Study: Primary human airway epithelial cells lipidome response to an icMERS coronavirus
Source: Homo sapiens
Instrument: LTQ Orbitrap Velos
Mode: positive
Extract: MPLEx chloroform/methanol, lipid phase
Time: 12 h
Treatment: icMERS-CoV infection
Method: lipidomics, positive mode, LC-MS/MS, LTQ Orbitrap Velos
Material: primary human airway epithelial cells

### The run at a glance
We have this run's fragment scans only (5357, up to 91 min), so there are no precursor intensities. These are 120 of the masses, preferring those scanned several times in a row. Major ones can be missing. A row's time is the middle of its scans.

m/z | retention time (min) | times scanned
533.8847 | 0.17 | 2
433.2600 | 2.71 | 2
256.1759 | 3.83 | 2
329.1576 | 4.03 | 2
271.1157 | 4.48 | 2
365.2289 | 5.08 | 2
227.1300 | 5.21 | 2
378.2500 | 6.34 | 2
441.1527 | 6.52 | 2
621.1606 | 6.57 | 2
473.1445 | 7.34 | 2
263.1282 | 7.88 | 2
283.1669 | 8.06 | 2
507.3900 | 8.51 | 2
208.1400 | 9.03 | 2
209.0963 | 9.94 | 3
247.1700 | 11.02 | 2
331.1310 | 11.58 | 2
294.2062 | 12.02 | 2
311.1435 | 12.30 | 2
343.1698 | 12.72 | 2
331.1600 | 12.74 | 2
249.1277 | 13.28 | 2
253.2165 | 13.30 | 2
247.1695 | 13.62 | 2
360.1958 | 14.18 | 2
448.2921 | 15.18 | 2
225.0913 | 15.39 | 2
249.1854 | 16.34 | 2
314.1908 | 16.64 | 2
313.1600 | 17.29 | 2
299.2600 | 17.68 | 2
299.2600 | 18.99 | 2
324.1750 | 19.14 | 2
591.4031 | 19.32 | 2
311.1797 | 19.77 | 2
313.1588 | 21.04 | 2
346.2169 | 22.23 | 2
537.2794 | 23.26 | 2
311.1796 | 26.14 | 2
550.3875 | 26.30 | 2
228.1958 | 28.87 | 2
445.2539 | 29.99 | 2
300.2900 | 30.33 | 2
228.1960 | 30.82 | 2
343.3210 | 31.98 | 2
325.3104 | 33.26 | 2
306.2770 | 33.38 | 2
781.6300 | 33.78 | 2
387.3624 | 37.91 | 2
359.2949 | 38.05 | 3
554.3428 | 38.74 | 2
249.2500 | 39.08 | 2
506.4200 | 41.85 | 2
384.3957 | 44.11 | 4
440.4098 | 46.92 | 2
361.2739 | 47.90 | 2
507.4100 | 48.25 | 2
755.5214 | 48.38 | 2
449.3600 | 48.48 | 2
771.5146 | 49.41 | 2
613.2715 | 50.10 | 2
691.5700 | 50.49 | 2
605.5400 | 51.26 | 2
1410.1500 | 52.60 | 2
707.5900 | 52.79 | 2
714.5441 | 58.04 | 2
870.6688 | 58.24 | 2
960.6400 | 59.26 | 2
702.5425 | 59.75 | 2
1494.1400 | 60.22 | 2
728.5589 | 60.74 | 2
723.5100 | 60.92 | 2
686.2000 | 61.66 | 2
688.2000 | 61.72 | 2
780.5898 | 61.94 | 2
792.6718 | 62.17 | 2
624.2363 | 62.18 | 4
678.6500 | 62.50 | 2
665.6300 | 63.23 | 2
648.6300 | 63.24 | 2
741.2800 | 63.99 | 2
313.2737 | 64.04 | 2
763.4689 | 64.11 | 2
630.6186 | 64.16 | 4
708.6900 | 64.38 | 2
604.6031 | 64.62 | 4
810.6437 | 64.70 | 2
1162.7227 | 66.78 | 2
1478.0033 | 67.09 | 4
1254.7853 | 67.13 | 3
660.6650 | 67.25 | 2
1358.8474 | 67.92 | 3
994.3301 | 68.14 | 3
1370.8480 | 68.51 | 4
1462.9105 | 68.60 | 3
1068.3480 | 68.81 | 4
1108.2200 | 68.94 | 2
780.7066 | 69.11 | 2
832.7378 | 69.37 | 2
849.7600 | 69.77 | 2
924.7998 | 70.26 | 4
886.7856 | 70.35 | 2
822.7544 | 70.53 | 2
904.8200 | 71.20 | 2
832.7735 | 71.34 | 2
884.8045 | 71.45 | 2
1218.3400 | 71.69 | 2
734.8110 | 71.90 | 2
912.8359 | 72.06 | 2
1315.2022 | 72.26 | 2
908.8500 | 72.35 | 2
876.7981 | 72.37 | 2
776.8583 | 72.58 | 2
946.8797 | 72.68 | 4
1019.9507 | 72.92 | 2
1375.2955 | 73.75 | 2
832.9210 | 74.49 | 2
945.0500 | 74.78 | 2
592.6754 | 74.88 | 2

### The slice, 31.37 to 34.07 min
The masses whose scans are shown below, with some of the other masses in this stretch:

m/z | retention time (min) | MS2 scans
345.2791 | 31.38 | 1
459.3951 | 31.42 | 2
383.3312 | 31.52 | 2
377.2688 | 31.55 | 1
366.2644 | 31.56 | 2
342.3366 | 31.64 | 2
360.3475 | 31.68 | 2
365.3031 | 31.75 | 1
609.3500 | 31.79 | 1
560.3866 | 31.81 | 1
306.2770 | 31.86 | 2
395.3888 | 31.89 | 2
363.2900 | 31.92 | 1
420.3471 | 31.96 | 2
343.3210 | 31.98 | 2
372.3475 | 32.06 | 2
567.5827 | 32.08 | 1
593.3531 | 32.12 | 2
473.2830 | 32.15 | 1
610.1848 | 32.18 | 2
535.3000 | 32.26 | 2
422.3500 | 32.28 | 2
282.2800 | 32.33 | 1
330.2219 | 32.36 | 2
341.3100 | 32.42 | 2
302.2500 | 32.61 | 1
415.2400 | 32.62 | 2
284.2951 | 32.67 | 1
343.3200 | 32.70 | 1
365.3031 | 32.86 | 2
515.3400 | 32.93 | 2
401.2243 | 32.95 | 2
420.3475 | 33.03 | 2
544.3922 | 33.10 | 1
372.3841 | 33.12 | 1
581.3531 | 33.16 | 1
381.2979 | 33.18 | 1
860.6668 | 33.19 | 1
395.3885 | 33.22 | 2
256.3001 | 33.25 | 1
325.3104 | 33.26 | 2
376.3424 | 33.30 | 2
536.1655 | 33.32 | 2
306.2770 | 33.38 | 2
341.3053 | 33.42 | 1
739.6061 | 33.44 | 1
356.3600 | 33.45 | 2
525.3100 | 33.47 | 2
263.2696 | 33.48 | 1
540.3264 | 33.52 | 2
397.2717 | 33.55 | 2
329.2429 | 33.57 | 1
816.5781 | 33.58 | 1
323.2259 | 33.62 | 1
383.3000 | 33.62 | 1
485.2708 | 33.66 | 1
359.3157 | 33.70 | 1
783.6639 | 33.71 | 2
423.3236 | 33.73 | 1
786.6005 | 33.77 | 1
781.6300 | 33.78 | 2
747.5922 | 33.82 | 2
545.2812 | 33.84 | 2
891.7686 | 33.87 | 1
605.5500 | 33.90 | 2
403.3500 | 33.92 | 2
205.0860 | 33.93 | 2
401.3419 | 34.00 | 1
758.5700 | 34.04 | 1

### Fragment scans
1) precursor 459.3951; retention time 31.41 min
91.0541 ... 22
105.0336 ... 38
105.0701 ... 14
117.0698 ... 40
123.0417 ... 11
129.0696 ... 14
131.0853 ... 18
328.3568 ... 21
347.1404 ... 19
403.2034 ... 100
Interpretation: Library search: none. No formula scored well. By mass alone: 131.0853 C10H11+, 129.0696 C10H9+, 117.0698 C9H9+, 105.0701 C8H9+, 91.0541 C7H7+. Often a marker: 91.0541 (benzyl or tropylium); isomers are possible.

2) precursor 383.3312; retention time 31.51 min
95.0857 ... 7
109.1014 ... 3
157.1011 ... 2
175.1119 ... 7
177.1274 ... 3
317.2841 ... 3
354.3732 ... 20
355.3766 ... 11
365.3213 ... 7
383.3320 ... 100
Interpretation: Ion formula C27H43O+; adduct and structure open. (p = 0.95).
Peak formulas, by exact mass:
383.3320 C27H43O+ (precursor)
365.3213 C27H41+ (loss of H2O)
317.2841 C22H37O+ (loss of C5H6)
177.1274 C12H17O+
175.1119 C12H15O+
157.1011 C12H13+
109.1014 C8H13+
95.0857 C7H11+

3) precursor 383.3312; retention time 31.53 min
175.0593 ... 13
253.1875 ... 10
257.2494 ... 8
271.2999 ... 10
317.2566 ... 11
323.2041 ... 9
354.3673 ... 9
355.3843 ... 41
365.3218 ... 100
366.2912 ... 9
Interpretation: Ion C27H43O+, likely [M+H]+ of C27H42O; structure open. (p = 0.76). Class: Steroids and steroid derivatives.
Peak formulas, by exact mass:
365.3218 C27H41+ (loss of H2O)
Candidates for C27H42O [M+H]+, with the chance of each:
7-dehydrodesmosterol, CC(C)=CCCC(C)C1CCC2C3=CC=C4CC(O)CCC4(C)C3CCC21C, p=0.47
CC(C)CCCC(C)C1CCC2C3=CC=C4CC(O)CCC4(C)C3=CCC21C, p=0.04
something else, p=0.49

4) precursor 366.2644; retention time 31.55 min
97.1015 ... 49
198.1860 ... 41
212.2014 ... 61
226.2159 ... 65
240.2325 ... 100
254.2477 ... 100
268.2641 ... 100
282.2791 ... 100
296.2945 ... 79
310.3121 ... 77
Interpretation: Best ion formula, uncertain: C21H36NO4+. (p = 0.76).
Peak formulas, by exact mass:
282.2791 C18H36NO+ (loss of C3O3)
268.2641 C17H34NO+ (loss of C4H2O3)
254.2477 C16H32NO+
240.2325 C15H30NO+
226.2159 C14H28NO+
212.2014 C13H26NO+
198.1860 C12H24NO+
97.1015 C7H13+

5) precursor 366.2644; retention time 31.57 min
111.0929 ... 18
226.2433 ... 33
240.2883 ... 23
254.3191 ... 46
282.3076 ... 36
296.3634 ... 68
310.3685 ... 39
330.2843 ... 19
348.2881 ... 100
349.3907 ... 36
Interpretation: Best ion formula, uncertain: C21H36NO4+. This scan alone may not settle the call.

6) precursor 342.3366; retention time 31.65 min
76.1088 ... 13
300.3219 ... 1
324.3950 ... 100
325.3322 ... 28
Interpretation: Best ion formula, uncertain: C21H44NO2+. Much of the strong signal is not assigned to this ion.

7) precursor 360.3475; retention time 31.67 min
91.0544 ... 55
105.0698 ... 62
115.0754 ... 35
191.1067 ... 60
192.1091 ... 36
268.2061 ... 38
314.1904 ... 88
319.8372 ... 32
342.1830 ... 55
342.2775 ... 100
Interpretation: Best ion formula, uncertain: C21H46NO3+. This scan alone may not settle the call.

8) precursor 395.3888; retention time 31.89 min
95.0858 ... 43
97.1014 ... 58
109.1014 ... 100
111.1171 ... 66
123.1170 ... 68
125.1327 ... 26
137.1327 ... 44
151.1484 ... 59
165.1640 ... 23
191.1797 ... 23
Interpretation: Ion C26H51O2+, likely [M+H]+ of C26H50O2; structure open. (p = 0.81).
Peak formulas, by exact mass:
191.1797 C14H23+
165.1640 C12H21+
151.1484 C11H19+
137.1327 C10H17+
125.1327 C9H17+
123.1170 C9H15+
111.1171 C8H15+
109.1014 C8H13+
97.1014 C7H13+
95.0858 C7H11+

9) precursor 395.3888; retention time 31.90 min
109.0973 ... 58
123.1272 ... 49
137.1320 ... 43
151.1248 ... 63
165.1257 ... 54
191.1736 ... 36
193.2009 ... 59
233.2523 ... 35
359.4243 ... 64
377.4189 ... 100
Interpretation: Ion formula C26H51O2+; adduct and structure open. This scan alone may not settle the call. Much of the strong signal is not assigned to this ion.

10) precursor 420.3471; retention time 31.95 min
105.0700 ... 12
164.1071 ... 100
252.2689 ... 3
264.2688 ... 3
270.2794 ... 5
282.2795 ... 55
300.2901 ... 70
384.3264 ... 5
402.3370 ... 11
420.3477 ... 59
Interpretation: Ion C26H46NO3+, likely [M+H]+ of C26H45NO3; structure open. (p = 0.76).
Peak formulas, by exact mass:
420.3477 C26H46NO3+ (precursor)
402.3370 C26H44NO2+ (loss of H2O)
384.3264 C26H42NO+ (loss of 2 H2O)
300.2901 C18H38NO2+
282.2795 C18H36NO+
270.2794 C17H36NO+
164.1071 C10H14NO+
105.0700 C8H9+

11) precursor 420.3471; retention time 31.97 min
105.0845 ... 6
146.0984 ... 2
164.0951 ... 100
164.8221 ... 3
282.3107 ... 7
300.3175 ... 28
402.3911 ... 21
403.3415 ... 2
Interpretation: Ion formula C26H46NO3+; adduct and structure open. This scan alone may not settle the call. Much of the strong signal is not assigned to this ion.

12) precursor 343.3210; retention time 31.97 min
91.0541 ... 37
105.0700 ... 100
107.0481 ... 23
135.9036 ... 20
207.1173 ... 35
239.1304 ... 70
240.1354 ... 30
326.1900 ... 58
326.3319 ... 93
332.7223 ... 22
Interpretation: Best ion formula, uncertain: C21H43O3+. Much of the strong signal is not assigned to this ion.

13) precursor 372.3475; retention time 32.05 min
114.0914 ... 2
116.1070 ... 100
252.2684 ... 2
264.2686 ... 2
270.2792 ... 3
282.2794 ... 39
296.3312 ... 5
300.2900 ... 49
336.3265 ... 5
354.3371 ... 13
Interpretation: Ion C22H46NO3+, likely [M+H]+ of C22H45NO3; structure open. (p = 0.94).
Peak formulas, by exact mass:
354.3371 C22H44NO2+ (loss of H2O)
336.3265 C22H42NO+ (loss of 2 H2O)
300.2900 C18H38NO2+ (loss of C4H8O)
296.3312 C20H42N+ (loss of C2H4O3)
282.2794 C18H36NO+ (loss of C4H10O2)
116.1070 C6H14NO+

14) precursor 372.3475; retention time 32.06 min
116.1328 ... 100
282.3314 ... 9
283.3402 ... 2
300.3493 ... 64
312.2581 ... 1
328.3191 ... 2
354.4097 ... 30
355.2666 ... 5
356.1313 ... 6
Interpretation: Best ion formula, uncertain: C22H46NO3+. Much of the strong signal is not assigned to this ion.

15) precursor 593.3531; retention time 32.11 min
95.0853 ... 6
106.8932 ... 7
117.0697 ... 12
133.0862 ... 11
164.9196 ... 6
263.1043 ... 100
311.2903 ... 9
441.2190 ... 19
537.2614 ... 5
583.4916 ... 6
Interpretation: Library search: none. No formula scored well. By mass alone: 133.0862 C6H13O3+, 117.0697 C9H9+, 95.0853 C7H11+.

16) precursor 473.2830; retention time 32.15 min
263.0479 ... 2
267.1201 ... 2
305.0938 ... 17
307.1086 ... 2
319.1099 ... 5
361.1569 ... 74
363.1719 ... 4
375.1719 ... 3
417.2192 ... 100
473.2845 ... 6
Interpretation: Ion C28H42O4P+, likely [M+H]+ of C28H41O4P; structure open. (p = 0.92). Class: Organic phosphoric acids and derivatives.
Peak formulas, by exact mass:
473.2845 C28H42O4P+ (precursor)
417.2192 C24H34O4P+ (loss of C4H8)
363.1719 C20H28O4P+
361.1569 C20H26O4P+
319.1099 C17H20O4P+
305.0938 C16H18O4P+
Candidates for C28H41O4P [M+H]+, with the chance of each:
CC(C)(C)c1cc2c(c(C(C)(C)C)c1)OP(=O)(O)Oc1c-2cc(C(C)(C)C)cc1C(C)(C)C, p=0.49
CCCc1cc2c(c(C(C)(C)C)c1)OP(=O)(O)Oc1c(cc(CCC)cc1C(C)(C)C)CC2, p=0.03
something else, p=0.48

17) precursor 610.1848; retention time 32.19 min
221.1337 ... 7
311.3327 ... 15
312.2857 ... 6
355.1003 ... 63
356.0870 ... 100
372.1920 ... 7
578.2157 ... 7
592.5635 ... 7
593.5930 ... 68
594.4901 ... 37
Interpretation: Reads as siloxane background ion. This scan alone may not settle the call. (p = 0.93)

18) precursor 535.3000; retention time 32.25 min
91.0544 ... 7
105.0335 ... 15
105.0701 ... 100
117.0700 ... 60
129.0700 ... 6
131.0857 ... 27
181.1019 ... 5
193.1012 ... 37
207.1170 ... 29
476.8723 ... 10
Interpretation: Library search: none. Ranked ion formulas (unconfirmed): C40H39O+, score 0.78; C28H43N2O8+, score 0.09. The first would be C40H38O as [M+H]+. If C40H39O+: fragment formulas: 207.1170 C16H15+, 193.1012 C15H13+, 181.1019 C14H13+, 131.0857 C10H11+, 129.0700 C10H9+, 117.0700 C9H9+, 105.0701 C8H9+, 105.0335 C7H5O+, 91.0544 C7H7+.

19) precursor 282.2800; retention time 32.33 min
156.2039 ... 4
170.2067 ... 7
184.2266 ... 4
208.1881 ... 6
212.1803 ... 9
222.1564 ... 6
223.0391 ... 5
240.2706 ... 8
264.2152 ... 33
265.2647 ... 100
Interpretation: Best ion formula, uncertain: C18H36NO+. This ion alone may not settle the call. Much of the strong signal is not assigned to this ion.

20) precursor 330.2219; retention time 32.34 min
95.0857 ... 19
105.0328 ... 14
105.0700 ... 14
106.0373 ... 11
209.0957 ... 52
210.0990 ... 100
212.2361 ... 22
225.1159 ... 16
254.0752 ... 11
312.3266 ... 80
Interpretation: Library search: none. No formula scored well. By mass alone: 105.0700 C8H9+, 95.0857 C7H11+.

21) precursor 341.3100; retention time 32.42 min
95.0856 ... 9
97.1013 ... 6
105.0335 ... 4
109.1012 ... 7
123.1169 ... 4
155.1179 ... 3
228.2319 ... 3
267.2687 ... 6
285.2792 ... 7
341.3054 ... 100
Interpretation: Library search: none. No formula scored well. By mass alone: 123.1169 C9H15+, 109.1012 C8H13+, 97.1013 C7H13+, 95.0856 C7H11+.

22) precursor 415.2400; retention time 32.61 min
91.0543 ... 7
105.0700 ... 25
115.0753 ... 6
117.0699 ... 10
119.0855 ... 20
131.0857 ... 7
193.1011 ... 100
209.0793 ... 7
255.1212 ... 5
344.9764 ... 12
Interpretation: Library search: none. No formula scored well. By mass alone: 131.0857 C10H11+, 119.0855 C9H11+, 117.0699 C9H9+, 105.0700 C8H9+, 91.0543 C7H7+.

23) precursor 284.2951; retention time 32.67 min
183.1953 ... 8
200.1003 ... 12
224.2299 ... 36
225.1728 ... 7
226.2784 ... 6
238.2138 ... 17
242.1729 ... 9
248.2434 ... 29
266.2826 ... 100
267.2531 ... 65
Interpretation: Ion formula C18H38NO+; adduct and structure open.

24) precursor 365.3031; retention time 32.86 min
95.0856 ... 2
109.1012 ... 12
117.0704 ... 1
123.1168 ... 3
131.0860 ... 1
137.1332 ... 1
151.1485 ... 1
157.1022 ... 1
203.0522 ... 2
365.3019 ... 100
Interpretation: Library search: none. Ranked ion formulas (unconfirmed): C23H41O3+, score 0.39. By mass alone: 157.1022 C12H13+, 151.1485 C11H19+, 137.1332 C10H17+, 131.0860 C10H11+, 123.1168 C9H15+, 117.0704 C9H9+, 109.1012 C8H13+, 95.0856 C7H11+.

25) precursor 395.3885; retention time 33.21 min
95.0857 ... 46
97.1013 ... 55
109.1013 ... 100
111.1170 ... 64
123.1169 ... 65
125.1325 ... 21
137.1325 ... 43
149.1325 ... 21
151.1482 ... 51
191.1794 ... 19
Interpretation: Ion C26H51O2+, likely [M+H]+ of C26H50O2; structure open. (p = 0.80).
Peak formulas, by exact mass:
191.1794 C14H23+
151.1482 C11H19+
149.1325 C11H17+
137.1325 C10H17+
125.1325 C9H17+
123.1169 C9H15+
111.1170 C8H15+
109.1013 C8H13+
97.1013 C7H13+
95.0857 C7H11+

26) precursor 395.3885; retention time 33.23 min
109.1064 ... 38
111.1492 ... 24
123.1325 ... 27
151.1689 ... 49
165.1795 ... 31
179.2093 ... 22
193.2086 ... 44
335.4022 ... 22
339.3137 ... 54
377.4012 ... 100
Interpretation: Ion formula C26H51O2+; adduct and structure open. This scan alone may not settle the call. Much of the strong signal is not assigned to this ion.

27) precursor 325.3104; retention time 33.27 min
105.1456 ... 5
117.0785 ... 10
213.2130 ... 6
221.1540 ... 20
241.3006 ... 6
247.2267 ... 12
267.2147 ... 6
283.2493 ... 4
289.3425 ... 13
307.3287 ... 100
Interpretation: Ion formula C21H41O2+; adduct and structure open. This scan alone may not settle the call. Much of the strong signal is not assigned to this ion.

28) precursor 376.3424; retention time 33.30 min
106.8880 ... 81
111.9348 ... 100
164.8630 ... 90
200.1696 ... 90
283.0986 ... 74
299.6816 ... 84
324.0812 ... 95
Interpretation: Best ion formula, uncertain: C21H46NO4+. This scan alone may not settle the call.

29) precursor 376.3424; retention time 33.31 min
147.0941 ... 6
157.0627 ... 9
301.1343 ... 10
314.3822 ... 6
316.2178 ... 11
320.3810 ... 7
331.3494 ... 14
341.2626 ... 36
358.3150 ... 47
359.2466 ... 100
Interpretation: Best ion formula, uncertain: C21H46NO4+. This scan alone may not settle the call. Much of the strong signal is not assigned to this ion.

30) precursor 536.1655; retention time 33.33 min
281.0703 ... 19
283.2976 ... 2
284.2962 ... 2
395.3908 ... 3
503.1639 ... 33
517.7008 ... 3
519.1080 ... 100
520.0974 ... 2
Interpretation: Reads as siloxane background ion. This scan alone may not settle the call. (p = 0.93)

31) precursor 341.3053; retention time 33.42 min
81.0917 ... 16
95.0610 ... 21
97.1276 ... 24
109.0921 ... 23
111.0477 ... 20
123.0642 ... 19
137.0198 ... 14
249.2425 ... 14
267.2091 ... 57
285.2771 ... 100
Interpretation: Ion formula C21H41O3+; adduct and structure open. This scan alone may not settle the call.

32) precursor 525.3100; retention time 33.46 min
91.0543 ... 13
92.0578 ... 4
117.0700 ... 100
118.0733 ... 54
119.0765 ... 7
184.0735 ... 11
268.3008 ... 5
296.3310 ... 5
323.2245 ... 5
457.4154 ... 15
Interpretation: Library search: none. No formula scored well. By mass alone: 117.0700 C9H9+, 91.0543 C7H7+.

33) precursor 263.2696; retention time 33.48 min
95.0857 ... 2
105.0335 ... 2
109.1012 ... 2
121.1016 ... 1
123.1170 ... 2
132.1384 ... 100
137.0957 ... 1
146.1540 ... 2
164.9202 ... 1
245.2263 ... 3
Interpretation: Best ion formula, uncertain: C14H35N2O2+. (p = 0.74).
Peak formulas, by exact mass:
132.1384 C7H18NO+

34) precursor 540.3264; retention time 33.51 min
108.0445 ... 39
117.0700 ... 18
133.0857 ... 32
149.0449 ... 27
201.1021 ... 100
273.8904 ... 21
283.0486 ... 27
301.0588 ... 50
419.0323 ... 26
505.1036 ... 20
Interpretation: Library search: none. No formula scored well. By mass alone: 117.0700 C9H9+.

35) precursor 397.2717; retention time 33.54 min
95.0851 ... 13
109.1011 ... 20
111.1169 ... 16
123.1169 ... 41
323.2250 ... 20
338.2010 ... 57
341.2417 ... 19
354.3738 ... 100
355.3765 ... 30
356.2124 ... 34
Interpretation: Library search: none. No formula scored well. By mass alone: 123.1169 C9H15+, 111.1169 C8H15+, 109.1011 C8H13+, 95.0851 C7H11+.

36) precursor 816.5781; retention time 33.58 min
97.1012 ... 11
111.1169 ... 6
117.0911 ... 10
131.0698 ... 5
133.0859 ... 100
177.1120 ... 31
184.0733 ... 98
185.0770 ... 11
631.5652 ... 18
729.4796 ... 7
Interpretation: Ion C44H83NO10P+, likely [M+H]+ of C44H82NO10P; structure open. (p = 0.95).
Peak formulas, by exact mass:
631.5652 C41H75O4+
184.0733 C5H15NO4P+
131.0698 C6H11O3+
117.0911 C6H13O2+
111.1169 C8H15+
97.1012 C7H13+

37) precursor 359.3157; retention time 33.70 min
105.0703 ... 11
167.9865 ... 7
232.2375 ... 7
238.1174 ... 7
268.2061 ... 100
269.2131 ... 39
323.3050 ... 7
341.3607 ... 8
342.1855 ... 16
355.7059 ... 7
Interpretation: Best ion formula, uncertain: C21H43O4+. This scan alone may not settle the call.

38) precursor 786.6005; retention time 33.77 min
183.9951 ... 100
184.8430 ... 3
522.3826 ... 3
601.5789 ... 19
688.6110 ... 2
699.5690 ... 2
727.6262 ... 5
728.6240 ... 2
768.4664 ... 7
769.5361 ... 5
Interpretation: Best ion formula, uncertain: C44H85NO8P+. (p = 0.77).
Peak formulas, by exact mass:
601.5789 C37H77O5+

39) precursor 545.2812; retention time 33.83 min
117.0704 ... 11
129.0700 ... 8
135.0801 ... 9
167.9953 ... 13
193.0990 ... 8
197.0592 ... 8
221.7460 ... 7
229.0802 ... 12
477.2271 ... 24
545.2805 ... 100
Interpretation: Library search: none. No formula scored well. By mass alone: 129.0700 C10H9+, 117.0704 C9H9+.

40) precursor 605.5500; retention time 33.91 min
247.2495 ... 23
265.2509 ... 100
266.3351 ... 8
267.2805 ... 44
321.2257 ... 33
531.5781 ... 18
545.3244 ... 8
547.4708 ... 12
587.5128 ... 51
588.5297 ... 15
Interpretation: Ion formula C39H73O4+; adduct and structure open. This scan alone may not settle the call.

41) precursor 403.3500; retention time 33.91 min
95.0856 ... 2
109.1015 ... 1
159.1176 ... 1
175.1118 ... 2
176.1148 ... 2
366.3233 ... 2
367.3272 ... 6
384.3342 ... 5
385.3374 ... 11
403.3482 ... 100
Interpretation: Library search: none. No formula scored well. By mass alone: 159.1176 C12H15+, 109.1015 C8H13+, 95.0856 C7H11+.

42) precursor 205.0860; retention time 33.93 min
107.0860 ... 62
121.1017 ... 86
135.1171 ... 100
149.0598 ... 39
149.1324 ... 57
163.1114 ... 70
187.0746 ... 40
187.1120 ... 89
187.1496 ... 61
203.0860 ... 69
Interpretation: Best ion formula, uncertain: C12H13O3+. This spectrum alone may not be enough to confirm it.

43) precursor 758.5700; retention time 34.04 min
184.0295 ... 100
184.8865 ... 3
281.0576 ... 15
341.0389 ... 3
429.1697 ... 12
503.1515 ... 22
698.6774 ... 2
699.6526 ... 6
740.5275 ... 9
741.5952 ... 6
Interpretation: Ion formula C42H81NO8P+; adduct and structure open. (p = 0.93).
Peak formulas, by exact mass:
281.0576 C13H14O5P+
184.0295 C8H9O3P+•

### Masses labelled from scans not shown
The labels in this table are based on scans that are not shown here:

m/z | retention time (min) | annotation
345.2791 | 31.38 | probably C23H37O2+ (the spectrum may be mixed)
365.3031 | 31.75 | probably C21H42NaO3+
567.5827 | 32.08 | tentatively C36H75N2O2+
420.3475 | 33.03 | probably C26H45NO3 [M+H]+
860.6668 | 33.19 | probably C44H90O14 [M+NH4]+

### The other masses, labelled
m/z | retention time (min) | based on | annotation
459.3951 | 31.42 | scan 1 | unknown
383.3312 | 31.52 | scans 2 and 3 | probably C27H42O [M+H]+
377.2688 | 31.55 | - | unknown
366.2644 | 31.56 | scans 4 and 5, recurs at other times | tentatively C21H36NO4+ (perhaps background, or a peak's tail)
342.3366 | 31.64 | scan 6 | tentatively C21H44NO2+ (the spectrum may be mixed)
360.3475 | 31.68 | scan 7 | tentatively C21H46NO3+
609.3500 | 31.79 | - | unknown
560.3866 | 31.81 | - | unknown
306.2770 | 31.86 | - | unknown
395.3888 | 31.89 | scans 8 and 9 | probably C26H50O2 [M+H]+
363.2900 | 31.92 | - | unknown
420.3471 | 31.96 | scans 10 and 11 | probably C26H45NO3 [M+H]+
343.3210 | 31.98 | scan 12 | tentatively C21H43O3+ (the spectrum may be mixed)
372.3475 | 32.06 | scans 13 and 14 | probably C22H45NO3 [M+H]+
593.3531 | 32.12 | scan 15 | unknown
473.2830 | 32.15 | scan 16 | probably C28H41O4P [M+H]+
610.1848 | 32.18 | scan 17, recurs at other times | probably a siloxane background ion (perhaps background, or a peak's tail)
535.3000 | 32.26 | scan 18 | unknown
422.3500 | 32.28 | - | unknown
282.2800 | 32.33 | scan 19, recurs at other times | tentatively C18H36NO+ (the spectrum may be mixed) (perhaps background, or a peak's tail)
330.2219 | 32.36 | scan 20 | unknown
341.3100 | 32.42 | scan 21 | unknown
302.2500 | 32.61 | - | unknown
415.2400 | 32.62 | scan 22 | unknown
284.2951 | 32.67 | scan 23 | probably C18H38NO+
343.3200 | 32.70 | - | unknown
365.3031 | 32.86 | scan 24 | unknown
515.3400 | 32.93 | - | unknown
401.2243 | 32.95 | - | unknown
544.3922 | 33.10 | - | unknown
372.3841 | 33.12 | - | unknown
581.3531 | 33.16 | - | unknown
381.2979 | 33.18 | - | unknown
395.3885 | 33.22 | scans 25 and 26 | probably C26H50O2 [M+H]+
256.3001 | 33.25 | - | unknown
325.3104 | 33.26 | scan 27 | probably C21H41O2+ (the spectrum may be mixed)
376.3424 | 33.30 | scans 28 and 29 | tentatively C21H46NO4+
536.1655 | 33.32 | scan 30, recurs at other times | probably a siloxane background ion (perhaps background, or a peak's tail)
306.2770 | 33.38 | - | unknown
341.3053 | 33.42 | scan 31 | probably C21H41O3+
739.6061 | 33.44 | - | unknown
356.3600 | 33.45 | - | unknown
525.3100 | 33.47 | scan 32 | unknown
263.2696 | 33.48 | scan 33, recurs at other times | tentatively C14H35N2O2+ (perhaps background, or a peak's tail)
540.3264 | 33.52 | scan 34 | unknown
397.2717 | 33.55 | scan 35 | unknown
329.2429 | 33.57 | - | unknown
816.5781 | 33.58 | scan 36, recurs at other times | probably C44H82NO10P [M+H]+ (perhaps background, or a peak's tail)
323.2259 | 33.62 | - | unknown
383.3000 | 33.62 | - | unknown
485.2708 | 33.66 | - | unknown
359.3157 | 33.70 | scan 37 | tentatively C21H43O4+
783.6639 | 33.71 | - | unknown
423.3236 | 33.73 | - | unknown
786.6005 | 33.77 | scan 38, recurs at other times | tentatively C44H85NO8P+ (perhaps background, or a peak's tail)
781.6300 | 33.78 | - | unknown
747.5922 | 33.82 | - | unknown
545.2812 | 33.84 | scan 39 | unknown
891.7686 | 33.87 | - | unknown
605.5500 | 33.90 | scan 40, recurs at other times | probably C39H73O4+ (perhaps background, or a peak's tail)
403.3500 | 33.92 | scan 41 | unknown
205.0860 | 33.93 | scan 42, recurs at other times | tentatively C12H13O3+ (perhaps background, or a peak's tail)
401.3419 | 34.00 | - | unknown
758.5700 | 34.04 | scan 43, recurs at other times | C42H81NO8P+ (perhaps background, or a peak's tail)